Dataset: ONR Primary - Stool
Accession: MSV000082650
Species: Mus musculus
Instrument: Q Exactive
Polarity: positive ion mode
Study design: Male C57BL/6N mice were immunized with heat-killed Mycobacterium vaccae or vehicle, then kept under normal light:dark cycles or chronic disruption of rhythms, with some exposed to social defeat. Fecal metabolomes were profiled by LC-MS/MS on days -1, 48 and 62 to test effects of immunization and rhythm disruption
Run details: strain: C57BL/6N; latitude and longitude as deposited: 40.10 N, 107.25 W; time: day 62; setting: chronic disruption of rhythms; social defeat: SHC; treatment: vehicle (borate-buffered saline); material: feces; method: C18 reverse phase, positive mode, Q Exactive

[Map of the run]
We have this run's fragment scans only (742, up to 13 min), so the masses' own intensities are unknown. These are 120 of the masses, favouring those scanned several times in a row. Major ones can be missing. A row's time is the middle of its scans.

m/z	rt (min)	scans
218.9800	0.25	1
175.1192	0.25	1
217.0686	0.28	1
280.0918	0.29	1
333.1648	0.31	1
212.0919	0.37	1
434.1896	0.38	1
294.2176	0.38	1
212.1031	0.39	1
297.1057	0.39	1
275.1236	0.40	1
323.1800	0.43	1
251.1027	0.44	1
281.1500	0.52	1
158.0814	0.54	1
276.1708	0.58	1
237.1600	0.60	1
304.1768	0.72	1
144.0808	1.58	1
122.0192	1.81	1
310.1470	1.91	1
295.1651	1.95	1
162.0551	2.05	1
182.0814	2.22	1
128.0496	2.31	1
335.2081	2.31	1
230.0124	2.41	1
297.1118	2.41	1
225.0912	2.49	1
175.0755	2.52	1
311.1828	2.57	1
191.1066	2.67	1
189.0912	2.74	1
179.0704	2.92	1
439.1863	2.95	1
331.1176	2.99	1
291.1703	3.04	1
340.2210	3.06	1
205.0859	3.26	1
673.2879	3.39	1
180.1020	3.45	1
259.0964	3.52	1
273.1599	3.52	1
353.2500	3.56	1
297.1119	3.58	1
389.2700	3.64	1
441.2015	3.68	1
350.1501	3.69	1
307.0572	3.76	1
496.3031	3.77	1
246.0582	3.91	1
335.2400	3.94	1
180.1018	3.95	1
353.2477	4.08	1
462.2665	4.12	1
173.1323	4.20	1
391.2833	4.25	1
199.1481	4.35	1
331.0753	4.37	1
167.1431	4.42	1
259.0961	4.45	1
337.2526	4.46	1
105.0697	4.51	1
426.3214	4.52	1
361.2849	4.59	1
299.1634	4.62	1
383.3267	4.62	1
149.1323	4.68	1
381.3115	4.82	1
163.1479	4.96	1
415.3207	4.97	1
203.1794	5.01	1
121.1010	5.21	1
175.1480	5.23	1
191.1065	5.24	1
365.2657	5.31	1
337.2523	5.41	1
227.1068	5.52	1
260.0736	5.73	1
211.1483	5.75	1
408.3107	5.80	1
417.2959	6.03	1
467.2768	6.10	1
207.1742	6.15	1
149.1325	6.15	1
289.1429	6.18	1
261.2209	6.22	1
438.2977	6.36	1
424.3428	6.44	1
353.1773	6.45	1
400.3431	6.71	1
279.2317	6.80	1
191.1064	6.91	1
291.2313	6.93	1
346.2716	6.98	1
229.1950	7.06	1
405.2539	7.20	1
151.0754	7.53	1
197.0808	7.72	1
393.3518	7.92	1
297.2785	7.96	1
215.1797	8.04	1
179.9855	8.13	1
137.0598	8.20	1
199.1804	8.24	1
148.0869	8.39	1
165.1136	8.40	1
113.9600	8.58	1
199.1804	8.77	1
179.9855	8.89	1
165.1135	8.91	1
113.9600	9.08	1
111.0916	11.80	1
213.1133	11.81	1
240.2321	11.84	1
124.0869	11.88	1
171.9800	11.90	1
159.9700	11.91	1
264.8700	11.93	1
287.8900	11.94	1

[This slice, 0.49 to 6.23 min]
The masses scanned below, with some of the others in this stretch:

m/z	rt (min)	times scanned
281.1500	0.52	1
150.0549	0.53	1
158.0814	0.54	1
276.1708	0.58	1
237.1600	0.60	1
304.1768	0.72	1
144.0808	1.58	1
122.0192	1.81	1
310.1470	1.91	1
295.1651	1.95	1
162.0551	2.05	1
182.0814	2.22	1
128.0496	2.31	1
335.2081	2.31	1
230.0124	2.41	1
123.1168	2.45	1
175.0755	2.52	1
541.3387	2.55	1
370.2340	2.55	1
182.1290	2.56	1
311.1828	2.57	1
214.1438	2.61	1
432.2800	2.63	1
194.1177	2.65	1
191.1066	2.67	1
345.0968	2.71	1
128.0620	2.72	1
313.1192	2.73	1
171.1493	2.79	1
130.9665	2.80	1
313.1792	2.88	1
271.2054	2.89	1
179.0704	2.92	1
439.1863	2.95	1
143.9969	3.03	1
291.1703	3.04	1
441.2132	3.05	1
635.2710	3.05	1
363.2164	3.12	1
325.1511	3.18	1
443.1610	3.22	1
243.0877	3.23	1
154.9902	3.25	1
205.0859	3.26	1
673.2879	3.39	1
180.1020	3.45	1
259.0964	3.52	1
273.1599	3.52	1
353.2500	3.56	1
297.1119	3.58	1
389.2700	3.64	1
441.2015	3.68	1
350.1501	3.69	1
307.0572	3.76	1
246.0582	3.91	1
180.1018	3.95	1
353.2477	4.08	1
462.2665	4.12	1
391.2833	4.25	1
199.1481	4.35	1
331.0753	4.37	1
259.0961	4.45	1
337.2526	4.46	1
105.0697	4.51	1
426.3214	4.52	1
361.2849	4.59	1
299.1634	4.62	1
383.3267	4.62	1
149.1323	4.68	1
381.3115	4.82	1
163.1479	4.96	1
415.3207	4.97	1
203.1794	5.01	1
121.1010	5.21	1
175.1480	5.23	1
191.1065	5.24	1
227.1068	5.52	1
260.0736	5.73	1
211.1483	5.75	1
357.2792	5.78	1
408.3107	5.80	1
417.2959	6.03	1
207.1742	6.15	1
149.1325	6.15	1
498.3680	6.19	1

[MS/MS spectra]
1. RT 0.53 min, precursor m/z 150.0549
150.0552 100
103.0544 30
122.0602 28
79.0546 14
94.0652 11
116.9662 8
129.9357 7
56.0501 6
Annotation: The ion is C8H8NO2+. Estimated probability 0.98.
Assigned peaks:
  79.0546 C6H7+
  94.0652 C6H8N+
  122.0602 C7H8NO+
  150.0552 precursor

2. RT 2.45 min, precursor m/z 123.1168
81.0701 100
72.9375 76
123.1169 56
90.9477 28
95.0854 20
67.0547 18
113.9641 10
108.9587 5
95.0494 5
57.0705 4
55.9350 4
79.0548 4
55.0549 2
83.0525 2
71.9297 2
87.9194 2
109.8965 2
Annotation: The ion is C9H15+. This scan alone may not settle the call. Estimated probability 0.98.
Assigned peaks:
  57.0705 C4H9+
  67.0547 C5H7+
  81.0701 C6H9+
  95.0854 C7H11+
  123.1169 precursor

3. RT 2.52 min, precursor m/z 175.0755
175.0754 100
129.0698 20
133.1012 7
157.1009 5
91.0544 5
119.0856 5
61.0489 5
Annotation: C11H11O2+; most likely C11H10O2 as [M+H]+. No structure assigned. Estimated probability 0.89.
Assigned peaks:
  91.0544 C7H7+
  119.0856 C9H11+
  129.0698 C10H9+
  175.0754 precursor
Possible structures for C11H10O2 [M+H]+ (probability):
  5,7-dimethyl-3-methylidene-2-benzofuran-1-one, C=C1OC(=O)c2c(C)cc(C)cc21 0.11
  1,3a,4,8b-tetrahydroindeno[2,1-b]furan-2-one, O=C1CC2c3ccccc3CC2O1 0.08
  5,7-dimethylchromen-2-one, Cc1cc(C)c2ccc(=O)oc2c1 0.06
  something else 0.75

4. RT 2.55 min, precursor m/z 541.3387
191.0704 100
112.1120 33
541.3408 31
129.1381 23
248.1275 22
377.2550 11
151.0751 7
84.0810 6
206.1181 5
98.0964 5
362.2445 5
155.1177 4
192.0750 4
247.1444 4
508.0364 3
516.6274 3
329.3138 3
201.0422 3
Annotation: C30H45N4O5+; most likely C30H44N4O5 as [M+H]+. No structure assigned. Estimated probability 0.89.
Assigned peaks:
  84.0810 C5H10N+
  98.0964 C6H12N+
  112.1120 C7H14N+
  129.1381 C7H17N2+
  151.0751 C9H11O2+
  155.1177 C8H15N2O+
  191.0704 C11H11O3+
  206.1181 C12H16NO2+
  248.1275 C14H18NO3+
  362.2445 C20H32N3O3+
  377.2550 C20H33N4O3+
  541.3408 precursor

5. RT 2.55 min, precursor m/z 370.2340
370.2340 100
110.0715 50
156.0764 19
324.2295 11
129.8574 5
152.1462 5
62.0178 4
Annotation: Best ion formula, uncertain: C18H32N3O5+. Estimated probability 0.84.
Assigned peaks:
  110.0715 C5H8N3+
  156.0764 C6H10N3O2+
  324.2295 C17H30N3O3+
  370.2340 precursor

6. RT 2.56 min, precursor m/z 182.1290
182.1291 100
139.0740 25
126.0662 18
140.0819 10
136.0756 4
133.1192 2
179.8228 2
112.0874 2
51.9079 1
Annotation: Best ion formula, uncertain: C9H16N3O+. Estimated probability 0.58.
Assigned peaks:
  112.0874 C5H10N3+
  126.0662 C5H8N3O+
  136.0756 C8H10NO+
  139.0740 C6H9N3O+•
  140.0819 C6H10N3O+
  182.1291 precursor

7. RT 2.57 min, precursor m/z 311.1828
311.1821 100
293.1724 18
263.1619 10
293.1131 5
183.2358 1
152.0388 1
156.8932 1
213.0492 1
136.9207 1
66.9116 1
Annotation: Best ion formula, uncertain: C15H28NaO5+. Estimated probability 0.83.
Assigned peaks:
  263.1619 C14H24NaO3+
  293.1724 C15H26NaO4+
  311.1821 precursor

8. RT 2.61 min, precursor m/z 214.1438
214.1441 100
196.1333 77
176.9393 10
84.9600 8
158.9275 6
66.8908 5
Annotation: C11H20NO3+; most likely C11H19NO3 as [M+H]+. No structure assigned. Estimated probability 0.83.
Assigned peaks:
  196.1333 C11H18NO2+
  214.1441 precursor

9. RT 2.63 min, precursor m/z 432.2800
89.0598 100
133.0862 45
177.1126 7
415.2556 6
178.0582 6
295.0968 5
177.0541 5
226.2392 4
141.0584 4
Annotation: Likely Nonaethylene glycol, OCCOCCOCCOCCOCCOCCOCCOCCOCCO (C18H38O10, [M+NH4]+). Estimated probability 0.86.
Assigned peaks:
  89.0598 C4H9O2+
  133.0862 C6H13O3+
  177.0541 C10H9O3+
  177.1126 C8H17O4+
  415.2556 C18H39O10+
Possible structures for C18H38O10 [M+NH4]+ (probability):
  Nonaethylene glycol, OCCOCCOCCOCCOCCOCCOCCOCCOCCO 0.86
  something else 0.14

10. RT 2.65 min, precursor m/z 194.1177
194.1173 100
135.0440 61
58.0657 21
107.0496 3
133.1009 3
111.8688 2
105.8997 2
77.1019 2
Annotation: [M]+ of C11H16NO2; best candidate, uncertain: (4-carboxyphenyl)methyl-trimethylazanium, C[N+](C)(C)Cc1ccc(C(=O)O)cc1. Estimated probability 0.58.
Assigned peaks:
  58.0657 C3H8N+
  107.0496 C7H7O+
  133.1009 C10H13+
  135.0440 C8H7O2+
  194.1173 precursor
Possible structures for C11H16NO2 [M]+ (probability):
  (4-carboxyphenyl)methyl-trimethylazanium, C[N+](C)(C)Cc1ccc(C(=O)O)cc1 0.58
  (3-carboxyphenyl)methyl-trimethylazanium, C[N+](C)(C)Cc1cccc(C(=O)O)c1 0.06
  something else 0.36

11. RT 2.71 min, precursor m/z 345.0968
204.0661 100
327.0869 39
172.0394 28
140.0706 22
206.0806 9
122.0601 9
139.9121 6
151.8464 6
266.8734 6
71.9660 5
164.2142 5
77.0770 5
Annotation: The ion is C18H17O7+. This scan alone may not settle the call. Much of the strong signal is not assigned to this ion.

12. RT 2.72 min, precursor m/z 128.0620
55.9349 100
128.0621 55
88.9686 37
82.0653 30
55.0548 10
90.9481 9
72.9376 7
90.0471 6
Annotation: Reads as inorganic or metal-containing ion. This scan alone may not settle the call. Estimated probability 0.78.

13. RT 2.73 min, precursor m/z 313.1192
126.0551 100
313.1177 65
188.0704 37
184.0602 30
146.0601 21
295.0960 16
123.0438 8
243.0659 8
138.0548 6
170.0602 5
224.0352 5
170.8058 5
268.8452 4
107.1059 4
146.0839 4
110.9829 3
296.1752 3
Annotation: C17H17N2O4+; most likely C17H16N2O4 as [M+H]+. No structure assigned. Estimated probability 0.71.
Assigned peaks:
  123.0438 C7H7O2+
  126.0551 C6H8NO2+
  138.0548 C7H8NO2+
  146.0601 C9H8NO+
  170.0602 C11H8NO+
  184.0602 C8H10NO4+
  188.0704 C11H10NO2+
  243.0659 C14H11O4+
  313.1177 precursor
Possible structures for C17H16N2O4 [M+H]+ (probability):
  Calipyridone C, Cc1cc(O)cc(=O)n1C(Cc1c[nH]c2ccccc12)C(=O)O 0.18
  2-(2,6-dihydroxyanilino)-3-(1H-indol-3-yl)propanoic acid, O=C(O)C(Cc1c[nH]c2ccccc12)Nc1c(O)cccc1O 0.06
  Cc1ccc(C(=O)NC(Cc2c[nH]c3ccccc23)C(=O)O)o1 0.05
  something else 0.71

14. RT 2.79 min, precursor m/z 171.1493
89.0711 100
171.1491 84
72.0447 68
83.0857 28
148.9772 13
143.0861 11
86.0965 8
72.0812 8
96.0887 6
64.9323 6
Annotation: C9H19N2O+; most likely C9H18N2O as [M+H]+. No structure assigned. Estimated probability 0.89.
Assigned peaks:
  72.0447 C3H6NO+
  72.0812 C4H10N+
  83.0857 C6H11+
  86.0965 C5H12N+
  89.0711 C3H9N2O+
  171.1491 precursor
Possible structures for C9H18N2O [M+H]+ (probability):
  3-Cyclohexyl-1,1-dimethylurea, CN(C)C(=O)NC1CCCCC1 0.27
  something else 0.73

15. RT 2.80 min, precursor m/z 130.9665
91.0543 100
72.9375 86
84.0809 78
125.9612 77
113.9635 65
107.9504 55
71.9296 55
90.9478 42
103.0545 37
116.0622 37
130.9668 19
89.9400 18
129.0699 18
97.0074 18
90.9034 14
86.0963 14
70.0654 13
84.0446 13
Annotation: Reads as inorganic or metal-containing ion. Estimated probability 0.80.

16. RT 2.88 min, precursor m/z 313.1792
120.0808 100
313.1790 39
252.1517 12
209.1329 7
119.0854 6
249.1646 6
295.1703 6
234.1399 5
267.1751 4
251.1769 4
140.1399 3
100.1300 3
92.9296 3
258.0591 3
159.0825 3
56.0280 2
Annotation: By mass alone: 120.0808 C8H10N+, 119.0854 C9H11+. Commonly read as 120.0808 (phenylalanine immonium), though other structures fit.

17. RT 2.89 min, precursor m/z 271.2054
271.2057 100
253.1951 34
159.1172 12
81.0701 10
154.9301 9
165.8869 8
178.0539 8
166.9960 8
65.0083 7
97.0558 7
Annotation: The ion is C19H27O+. Estimated probability 0.99.
Assigned peaks:
  81.0701 C6H9+
  159.1172 C12H15+
  253.1951 C19H25+
  271.2057 precursor

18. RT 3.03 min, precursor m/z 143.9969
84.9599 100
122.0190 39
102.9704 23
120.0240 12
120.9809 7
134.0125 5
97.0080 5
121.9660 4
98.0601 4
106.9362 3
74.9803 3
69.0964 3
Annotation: Reads as inorganic or metal-containing ion. This scan alone may not settle the call. Estimated probability 0.78.

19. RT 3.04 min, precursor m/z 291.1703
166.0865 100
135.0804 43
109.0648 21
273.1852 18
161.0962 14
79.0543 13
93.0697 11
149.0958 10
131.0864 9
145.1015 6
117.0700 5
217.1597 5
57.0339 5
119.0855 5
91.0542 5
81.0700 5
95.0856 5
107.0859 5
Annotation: Best ion formula, uncertain: C16H23N2O3+. Estimated probability 0.54.
Assigned peaks:
  57.0339 C3H5O+
  79.0543 C6H7+
  81.0700 C6H9+
  91.0542 C7H7+
  93.0697 C7H9+
  95.0856 C7H11+
  107.0859 C8H11+
  109.0648 C7H9O+
  117.0700 C9H9+
  119.0855 C9H11+
  131.0864 C10H11+
  135.0804 C9H11O+
  145.1015 C11H13+
  149.0958 C10H13O+
  161.0962 C11H13O+
  166.0865 C9H12NO2+
  217.1597 C15H21O+

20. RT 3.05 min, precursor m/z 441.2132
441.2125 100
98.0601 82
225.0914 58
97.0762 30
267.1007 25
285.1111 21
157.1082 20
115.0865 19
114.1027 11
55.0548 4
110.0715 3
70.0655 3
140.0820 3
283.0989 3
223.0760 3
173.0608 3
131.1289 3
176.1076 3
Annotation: C23H29N4O5+; most likely C23H28N4O5 as [M+H]+. No structure assigned. Estimated probability 0.76.
Assigned peaks:
  55.0548 C4H7+
  70.0655 C4H8N+
  97.0762 C5H9N2+
  98.0601 C5H8NO+
  110.0715 C5H8N3+
  114.1027 C5H12N3+
  115.0865 C5H11N2O+
  157.1082 C6H13N4O+
  225.0914 C15H13O2+
  441.2125 precursor
Possible structures for C23H28N4O5 [M+H]+ (probability):
  N=C(N)NCCCCNC(=O)C1c2cc(CCC(=O)O)ccc2OC1c1ccc(O)cc1 (in silico) 0.13
  N=C(N)NCCCCNC(=O)C1C(c2ccc(O)cc2)C(C(=O)O)C1c1ccc(O)cc1 (in silico) 0.03
  something else 0.84

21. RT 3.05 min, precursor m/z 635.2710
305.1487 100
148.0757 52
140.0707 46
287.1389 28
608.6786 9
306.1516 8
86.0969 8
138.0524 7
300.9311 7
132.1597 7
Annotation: By mass alone: 140.0707 C7H10NO2+, 86.0969 C5H12N+.

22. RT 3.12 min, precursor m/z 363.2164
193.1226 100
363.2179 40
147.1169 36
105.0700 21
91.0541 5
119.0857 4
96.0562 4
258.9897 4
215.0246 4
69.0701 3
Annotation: C21H31O5+; most likely C21H30O5 as [M+H]+. No structure assigned. Estimated probability 0.72.
Assigned peaks:
  91.0541 C7H7+
  105.0700 C8H9+
  119.0857 C9H11+
  147.1169 C11H15+
  193.1226 C12H17O2+
  363.2179 precursor

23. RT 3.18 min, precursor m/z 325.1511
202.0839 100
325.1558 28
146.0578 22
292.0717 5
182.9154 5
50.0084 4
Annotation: Best ion formula, uncertain: C17H22N2NaO3+. This scan alone may not settle the call. Estimated probability 0.88.
Assigned peaks:
  146.0578 C7H9NNaO+
  202.0839 C10H13NNaO2+
  325.1558 precursor

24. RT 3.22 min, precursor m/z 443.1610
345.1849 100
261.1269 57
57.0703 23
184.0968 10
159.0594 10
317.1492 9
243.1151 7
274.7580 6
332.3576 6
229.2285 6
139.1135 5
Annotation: C16H32N2O8PS+; most likely C16H31N2O8PS as [M+H]+. No structure assigned. Estimated probability 0.87.
Assigned peaks:
  57.0703 C4H9+
  159.0594 C6H11N2OS+
  184.0968 C9H14NO3+
  229.2285 C13H29N2O+
  243.1151 C12H20O3P+
  261.1269 C11H21N2O3S+
  345.1849 C16H29N2O4S+

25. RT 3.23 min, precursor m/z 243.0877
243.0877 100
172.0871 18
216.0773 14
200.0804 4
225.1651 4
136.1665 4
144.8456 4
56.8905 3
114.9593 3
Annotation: Likely lumichrome, Cc1cc2nc3[nH]c(=O)[nH]c(=O)c3nc2cc1C (C12H10N4O2, [M+H]+). This scan alone may not settle the call. Estimated probability 0.88.
Assigned peaks:
  172.0871 C10H10N3+
  216.0773 C11H10N3O2+
  243.0877 precursor
Possible structures for C12H10N4O2 [M+H]+ (probability):
  lumichrome, Cc1cc2nc3[nH]c(=O)[nH]c(=O)c3nc2cc1C 0.88
  something else 0.12

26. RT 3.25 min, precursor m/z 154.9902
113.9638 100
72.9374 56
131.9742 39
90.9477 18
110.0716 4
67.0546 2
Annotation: Reads as inorganic or metal-containing ion. Estimated probability 0.80.

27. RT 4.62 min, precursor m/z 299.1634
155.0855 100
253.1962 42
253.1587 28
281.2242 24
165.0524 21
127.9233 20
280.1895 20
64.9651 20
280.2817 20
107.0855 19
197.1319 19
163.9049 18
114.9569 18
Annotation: Best ion formula, uncertain: C19H23O3+.

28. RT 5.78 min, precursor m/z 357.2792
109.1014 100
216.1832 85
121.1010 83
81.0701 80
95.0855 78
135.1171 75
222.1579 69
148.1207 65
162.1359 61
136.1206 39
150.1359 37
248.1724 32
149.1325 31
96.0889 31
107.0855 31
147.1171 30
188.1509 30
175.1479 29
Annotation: Best ion formula, uncertain: C24H37O2+.

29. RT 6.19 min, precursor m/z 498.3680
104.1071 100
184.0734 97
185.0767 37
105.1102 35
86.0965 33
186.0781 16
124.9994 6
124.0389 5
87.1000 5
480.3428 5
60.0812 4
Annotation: By mass alone: 104.1071 C5H14NO+, 86.0965 C5H12N+. Commonly read as 104.1071 (choline), though other structures fit.

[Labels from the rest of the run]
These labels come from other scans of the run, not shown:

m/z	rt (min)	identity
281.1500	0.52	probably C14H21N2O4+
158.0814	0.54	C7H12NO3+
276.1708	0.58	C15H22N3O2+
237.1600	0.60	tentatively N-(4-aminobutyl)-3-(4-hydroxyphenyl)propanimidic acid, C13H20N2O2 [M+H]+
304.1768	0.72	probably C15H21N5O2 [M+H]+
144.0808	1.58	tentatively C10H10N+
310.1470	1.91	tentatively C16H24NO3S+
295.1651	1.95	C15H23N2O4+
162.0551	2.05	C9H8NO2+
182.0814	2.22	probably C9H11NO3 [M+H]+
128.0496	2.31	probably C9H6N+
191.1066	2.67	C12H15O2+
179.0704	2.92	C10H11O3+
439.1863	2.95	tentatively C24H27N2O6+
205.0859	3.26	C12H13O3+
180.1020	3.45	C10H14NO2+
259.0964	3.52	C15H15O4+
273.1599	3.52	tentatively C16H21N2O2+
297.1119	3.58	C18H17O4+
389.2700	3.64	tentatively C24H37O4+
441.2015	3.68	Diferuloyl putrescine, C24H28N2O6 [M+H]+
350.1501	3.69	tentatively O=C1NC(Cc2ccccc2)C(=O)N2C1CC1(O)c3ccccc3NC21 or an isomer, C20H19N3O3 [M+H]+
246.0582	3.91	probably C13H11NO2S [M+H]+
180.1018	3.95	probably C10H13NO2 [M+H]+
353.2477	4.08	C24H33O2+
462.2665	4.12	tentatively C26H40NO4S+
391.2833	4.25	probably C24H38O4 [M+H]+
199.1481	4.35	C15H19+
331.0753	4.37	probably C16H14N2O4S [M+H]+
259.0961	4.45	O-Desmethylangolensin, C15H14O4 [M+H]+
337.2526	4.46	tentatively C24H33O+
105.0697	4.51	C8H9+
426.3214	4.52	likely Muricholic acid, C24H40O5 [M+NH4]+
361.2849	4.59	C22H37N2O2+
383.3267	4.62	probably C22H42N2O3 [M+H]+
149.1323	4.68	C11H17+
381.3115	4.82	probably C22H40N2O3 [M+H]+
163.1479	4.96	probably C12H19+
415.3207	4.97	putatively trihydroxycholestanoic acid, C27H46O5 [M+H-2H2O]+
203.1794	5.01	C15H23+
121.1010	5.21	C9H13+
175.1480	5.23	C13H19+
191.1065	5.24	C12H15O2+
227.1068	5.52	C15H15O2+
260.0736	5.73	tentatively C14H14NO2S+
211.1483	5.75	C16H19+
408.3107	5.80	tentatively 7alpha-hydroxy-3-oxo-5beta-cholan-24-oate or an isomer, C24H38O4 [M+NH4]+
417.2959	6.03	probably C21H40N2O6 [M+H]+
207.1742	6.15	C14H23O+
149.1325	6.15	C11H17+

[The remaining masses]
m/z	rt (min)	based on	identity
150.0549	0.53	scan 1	C8H8NO2+
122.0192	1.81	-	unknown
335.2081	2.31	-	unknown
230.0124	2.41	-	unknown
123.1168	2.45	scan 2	probably C9H15+
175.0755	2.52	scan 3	probably C11H10O2 [M+H]+
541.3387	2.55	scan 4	probably C30H44N4O5 [M+H]+
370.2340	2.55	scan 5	tentatively C18H32N3O5+
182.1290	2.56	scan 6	tentatively C9H16N3O+
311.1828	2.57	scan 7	tentatively C15H28NaO5+
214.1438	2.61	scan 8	probably C11H19NO3 [M+H]+
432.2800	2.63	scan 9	likely Nonaethylene glycol, C18H38O10 [M+NH4]+, usually a lab contaminant
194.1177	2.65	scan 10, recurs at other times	tentatively (4-carboxyphenyl)methyl-trimethylazanium, C11H16NO2 [M]+, usually a lab contaminant (perhaps background, or a peak's tail)
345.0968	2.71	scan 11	probably C18H17O7+ (the spectrum may be mixed)
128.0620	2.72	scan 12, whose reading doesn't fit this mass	unknown
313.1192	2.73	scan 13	probably C17H16N2O4 [M+H]+
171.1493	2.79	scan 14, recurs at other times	probably C9H18N2O [M+H]+ (perhaps background, or a peak's tail)
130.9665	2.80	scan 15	probably an inorganic or metal-containing ion
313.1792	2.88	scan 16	unknown
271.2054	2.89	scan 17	C19H27O+
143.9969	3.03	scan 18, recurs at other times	probably an inorganic or metal-containing ion (perhaps background, or a peak's tail)
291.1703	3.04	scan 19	tentatively C16H23N2O3+
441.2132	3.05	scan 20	probably C23H28N4O5 [M+H]+
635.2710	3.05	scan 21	unknown
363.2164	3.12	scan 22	probably C21H30O5 [M+H]+
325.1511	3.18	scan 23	tentatively C17H22N2NaO3+
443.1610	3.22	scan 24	probably C16H31N2O8PS [M+H]+
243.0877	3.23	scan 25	likely lumichrome, C12H10N4O2 [M+H]+
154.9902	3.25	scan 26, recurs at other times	probably an inorganic or metal-containing ion (perhaps background, or a peak's tail)
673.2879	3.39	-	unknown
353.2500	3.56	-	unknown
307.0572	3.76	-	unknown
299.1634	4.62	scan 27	tentatively C19H23O3+
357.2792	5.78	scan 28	tentatively C24H37O2+
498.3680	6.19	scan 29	unknown